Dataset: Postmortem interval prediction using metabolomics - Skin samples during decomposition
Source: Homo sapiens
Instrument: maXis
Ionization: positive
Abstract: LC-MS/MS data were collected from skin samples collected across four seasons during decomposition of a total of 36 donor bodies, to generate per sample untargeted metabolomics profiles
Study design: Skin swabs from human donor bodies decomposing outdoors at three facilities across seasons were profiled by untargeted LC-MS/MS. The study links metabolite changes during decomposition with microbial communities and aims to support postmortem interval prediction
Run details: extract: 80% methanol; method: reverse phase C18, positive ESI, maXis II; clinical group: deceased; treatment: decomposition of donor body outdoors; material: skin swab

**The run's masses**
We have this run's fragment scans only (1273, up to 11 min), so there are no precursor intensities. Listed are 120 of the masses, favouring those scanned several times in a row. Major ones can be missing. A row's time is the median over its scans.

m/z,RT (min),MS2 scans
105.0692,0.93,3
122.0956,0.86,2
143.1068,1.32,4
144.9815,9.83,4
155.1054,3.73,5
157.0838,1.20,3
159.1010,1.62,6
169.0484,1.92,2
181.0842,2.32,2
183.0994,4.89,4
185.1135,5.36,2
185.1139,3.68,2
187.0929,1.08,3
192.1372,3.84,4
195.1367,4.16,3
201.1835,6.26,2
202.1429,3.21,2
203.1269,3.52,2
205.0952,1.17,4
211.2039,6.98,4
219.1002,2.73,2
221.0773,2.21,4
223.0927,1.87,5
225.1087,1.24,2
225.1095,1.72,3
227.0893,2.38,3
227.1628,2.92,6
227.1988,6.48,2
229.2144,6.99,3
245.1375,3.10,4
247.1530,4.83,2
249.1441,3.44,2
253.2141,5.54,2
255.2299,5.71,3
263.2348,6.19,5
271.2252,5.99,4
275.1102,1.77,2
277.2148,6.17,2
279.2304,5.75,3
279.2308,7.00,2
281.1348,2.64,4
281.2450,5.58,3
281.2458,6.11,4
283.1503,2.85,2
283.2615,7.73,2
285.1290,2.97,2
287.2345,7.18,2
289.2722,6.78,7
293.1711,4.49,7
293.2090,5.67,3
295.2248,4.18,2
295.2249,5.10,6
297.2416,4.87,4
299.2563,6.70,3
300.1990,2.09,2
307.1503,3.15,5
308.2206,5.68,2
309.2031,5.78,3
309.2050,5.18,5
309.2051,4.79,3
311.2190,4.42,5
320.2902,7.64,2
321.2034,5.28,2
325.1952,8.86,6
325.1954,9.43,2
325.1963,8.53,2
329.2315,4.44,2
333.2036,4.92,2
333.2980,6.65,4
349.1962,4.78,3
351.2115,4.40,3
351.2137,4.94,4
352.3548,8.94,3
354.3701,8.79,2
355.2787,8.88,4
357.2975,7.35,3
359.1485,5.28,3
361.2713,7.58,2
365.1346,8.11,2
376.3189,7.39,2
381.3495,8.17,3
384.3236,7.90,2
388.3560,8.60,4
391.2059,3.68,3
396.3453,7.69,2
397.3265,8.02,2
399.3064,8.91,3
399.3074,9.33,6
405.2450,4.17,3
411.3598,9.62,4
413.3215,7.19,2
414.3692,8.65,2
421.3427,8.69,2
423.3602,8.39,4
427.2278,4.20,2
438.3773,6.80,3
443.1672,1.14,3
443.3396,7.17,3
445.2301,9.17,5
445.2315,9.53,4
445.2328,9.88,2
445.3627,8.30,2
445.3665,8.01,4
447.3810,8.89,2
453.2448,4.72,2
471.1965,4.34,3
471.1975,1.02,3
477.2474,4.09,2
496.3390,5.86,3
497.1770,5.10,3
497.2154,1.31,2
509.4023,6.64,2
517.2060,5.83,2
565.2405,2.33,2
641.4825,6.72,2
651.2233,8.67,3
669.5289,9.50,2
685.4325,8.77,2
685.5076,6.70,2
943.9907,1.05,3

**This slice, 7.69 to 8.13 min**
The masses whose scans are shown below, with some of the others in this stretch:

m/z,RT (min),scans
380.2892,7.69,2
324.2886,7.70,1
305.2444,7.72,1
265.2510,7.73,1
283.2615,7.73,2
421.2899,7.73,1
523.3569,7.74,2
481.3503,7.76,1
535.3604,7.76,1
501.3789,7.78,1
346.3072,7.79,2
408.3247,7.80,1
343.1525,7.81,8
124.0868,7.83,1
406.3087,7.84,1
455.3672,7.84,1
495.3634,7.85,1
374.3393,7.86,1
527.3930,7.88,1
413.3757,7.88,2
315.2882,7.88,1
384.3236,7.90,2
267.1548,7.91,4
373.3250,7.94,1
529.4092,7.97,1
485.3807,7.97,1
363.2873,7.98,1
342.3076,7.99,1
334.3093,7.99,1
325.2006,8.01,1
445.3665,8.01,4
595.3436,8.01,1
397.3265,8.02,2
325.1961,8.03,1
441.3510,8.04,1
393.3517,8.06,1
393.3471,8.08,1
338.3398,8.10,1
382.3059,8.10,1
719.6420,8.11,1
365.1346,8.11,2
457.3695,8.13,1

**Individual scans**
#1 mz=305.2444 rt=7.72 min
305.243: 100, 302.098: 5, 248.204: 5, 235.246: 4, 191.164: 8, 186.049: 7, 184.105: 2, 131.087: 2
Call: The ion is C18H34NaO2+. This ion alone may not settle the call.

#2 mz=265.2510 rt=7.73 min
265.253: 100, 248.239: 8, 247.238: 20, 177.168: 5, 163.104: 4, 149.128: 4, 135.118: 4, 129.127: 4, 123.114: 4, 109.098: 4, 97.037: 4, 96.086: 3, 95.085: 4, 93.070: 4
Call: Tentative composition C18H33O+.

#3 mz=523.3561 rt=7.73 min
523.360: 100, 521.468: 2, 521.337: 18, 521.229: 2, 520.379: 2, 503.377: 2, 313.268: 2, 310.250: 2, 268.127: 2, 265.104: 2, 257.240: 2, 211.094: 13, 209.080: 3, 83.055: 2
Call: Tentative composition C28H52NaO7+. This ion alone may not settle the call.

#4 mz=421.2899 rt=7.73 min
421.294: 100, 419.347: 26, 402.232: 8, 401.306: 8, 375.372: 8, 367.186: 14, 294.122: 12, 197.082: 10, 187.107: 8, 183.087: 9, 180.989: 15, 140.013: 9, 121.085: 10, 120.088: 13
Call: Tentative composition C23H42NaO5+. This ion alone may not settle the call.

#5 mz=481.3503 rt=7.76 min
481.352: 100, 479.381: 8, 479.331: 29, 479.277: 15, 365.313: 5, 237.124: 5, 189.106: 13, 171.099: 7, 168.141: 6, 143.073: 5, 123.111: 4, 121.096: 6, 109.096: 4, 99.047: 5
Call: Fragments with one fitting formula: 121.096 C4H13N2O2+. Formula: undetermined. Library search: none.

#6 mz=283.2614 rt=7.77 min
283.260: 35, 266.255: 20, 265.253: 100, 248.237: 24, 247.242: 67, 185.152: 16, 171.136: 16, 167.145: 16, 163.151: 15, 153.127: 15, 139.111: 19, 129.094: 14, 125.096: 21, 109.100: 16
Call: The ion is C18H35O2+.
Assigned peaks: 265.253 C18H33O+ loss of H2O; 247.242 C18H31+ loss of 2 H2O; 167.145 C11H19O+; 153.127 C10H17O+; 139.111 C9H15O+; 125.096 C8H13O+; 109.100 C8H13+

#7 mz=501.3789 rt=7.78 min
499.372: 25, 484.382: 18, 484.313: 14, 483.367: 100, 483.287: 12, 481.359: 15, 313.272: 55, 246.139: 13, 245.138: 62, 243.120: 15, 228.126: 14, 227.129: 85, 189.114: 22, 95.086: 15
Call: Tentative composition C28H53O7+.
Assigned peaks: 483.367 C28H51O6+ loss of H2O; 313.272 C19H37O3+; 245.138 C12H21O5+; 227.129 C12H19O4+; 189.114 C9H17O4+; 95.086 C7H11+

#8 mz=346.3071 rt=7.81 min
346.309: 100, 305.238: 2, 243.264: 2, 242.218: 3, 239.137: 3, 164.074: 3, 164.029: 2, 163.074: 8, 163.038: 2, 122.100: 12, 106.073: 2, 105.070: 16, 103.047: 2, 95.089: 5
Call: Tentative composition C23H40NO+.

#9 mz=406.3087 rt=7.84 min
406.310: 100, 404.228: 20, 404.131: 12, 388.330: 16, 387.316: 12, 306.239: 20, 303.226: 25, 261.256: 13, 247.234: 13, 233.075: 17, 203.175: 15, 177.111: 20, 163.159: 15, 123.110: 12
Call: The ion is C26H41NNaO+. This ion alone may not settle the call.

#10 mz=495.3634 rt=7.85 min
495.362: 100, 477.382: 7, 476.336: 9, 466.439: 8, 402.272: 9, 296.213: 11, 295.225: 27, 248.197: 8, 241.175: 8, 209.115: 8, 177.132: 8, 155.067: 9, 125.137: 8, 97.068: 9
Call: The ion is C27H52NaO6+. This ion alone may not settle the call.

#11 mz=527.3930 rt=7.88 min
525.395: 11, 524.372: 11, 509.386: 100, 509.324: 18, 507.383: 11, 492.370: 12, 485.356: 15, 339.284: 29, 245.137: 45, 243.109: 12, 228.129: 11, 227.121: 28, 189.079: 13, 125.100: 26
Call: The ion is C30H55O7+. This scan alone may not settle the call. Much of the strong signal is not assigned to this ion.

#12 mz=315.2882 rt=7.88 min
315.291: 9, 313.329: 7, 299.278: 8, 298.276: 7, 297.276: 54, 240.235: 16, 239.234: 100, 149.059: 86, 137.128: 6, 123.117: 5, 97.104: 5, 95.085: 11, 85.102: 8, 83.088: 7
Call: Tentative composition C19H39O3+. This scan alone may not settle the call.

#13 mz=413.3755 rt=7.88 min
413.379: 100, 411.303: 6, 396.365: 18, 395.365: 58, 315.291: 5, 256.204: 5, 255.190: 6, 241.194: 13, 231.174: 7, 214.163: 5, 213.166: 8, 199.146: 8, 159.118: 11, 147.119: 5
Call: The ion is C29H49O+.
Assigned peaks: 413.379 precursor; 395.365 C29H47+ loss of H2O; 241.194 C18H25+; 231.174 C16H23O+; 159.118 C12H15+; 147.119 C11H15+

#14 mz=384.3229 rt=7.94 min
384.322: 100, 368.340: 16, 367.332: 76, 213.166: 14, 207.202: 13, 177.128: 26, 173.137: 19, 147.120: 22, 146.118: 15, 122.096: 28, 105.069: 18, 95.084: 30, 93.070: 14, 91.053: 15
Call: Tentative composition C26H42NO+. This scan alone may not settle the call.

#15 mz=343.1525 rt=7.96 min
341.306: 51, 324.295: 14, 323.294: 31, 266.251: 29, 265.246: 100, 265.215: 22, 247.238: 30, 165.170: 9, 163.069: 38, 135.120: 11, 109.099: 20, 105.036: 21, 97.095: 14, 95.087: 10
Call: The ion is C20H23O5+. This scan alone may not settle the call. Much of the strong signal is not assigned to this ion.

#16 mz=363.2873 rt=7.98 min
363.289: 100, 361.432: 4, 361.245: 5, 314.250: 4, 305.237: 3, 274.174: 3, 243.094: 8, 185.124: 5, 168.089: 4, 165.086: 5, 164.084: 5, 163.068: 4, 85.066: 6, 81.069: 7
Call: Tentative composition C21H40NaO3+. This ion alone may not settle the call.

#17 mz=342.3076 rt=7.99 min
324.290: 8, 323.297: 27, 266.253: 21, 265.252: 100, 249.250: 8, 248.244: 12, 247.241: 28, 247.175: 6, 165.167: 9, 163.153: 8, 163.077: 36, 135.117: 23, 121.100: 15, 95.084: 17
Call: Tentative composition C21H41O3+. What was isolated is the M+1 isotope of that ion.

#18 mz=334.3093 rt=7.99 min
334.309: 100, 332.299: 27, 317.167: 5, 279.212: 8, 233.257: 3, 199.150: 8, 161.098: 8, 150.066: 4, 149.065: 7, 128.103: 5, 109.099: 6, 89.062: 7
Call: Tentative composition C20H41NNaO+. This ion alone may not settle the call.

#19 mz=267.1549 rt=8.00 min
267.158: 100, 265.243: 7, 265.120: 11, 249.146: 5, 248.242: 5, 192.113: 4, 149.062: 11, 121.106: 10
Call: Tentative composition C13H24NaO4+. This scan alone may not settle the call.

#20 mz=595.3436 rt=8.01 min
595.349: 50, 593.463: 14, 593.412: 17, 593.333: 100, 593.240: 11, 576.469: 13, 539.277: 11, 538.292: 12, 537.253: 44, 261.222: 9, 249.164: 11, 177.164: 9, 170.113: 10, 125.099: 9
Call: Tentative composition C30H52NaO10+. This ion alone may not settle the call.

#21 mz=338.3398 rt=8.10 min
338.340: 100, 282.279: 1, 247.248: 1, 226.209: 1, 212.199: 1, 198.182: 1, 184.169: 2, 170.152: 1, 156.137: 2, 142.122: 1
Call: Ion C22H44NO+, likely [M+H]+ of C22H43NO; structure open.
Assigned peaks: 338.340 precursor; 282.279 C18H36NO+ loss of C4H8; 212.199 C13H26NO+; 184.169 C11H22NO+; 170.152 C10H20NO+; 156.137 C9H18NO+; 142.122 C8H16NO+

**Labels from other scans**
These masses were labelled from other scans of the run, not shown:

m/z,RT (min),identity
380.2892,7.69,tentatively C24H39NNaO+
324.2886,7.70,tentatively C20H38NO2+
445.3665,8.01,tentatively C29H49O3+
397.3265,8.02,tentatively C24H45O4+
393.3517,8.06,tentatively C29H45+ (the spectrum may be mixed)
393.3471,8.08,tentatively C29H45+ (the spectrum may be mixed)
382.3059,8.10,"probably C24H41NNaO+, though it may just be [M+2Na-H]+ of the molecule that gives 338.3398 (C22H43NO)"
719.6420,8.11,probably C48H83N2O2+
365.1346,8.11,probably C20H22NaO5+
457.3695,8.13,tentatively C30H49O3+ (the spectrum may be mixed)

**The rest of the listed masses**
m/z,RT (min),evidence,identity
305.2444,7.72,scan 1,probably C18H34NaO2+
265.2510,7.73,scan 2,tentatively C18H33O+
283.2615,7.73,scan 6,C18H35O2+
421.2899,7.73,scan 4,tentatively C23H42NaO5+
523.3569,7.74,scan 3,tentatively C28H52NaO7+
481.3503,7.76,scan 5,unknown
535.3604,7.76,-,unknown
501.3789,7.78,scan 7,tentatively C28H53O7+
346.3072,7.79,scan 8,tentatively C23H40NO+
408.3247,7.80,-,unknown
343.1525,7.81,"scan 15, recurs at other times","probably C20H23O5+ (the spectrum may be mixed) (perhaps background, or a peak's tail)"
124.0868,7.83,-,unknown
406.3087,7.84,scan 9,probably C26H41NNaO+
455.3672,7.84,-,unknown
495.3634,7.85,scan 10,probably C27H52NaO6+
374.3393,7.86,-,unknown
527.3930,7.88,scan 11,probably C30H55O7+ (the spectrum may be mixed)
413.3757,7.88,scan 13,C29H49O+
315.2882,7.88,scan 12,tentatively C19H39O3+
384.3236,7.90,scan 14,tentatively C26H42NO+
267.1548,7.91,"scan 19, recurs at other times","tentatively C13H24NaO4+ (perhaps background, or a peak's tail)"
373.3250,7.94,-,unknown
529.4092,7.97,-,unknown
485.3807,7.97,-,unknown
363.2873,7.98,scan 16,tentatively C21H40NaO3+
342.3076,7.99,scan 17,perhaps an isotope peak of C21H41O3+
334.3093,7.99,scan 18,tentatively C20H41NNaO+
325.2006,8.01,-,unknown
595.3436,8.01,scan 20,tentatively C30H52NaO10+
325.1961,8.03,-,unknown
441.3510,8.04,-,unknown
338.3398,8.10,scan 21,probably C22H43NO [M+H]+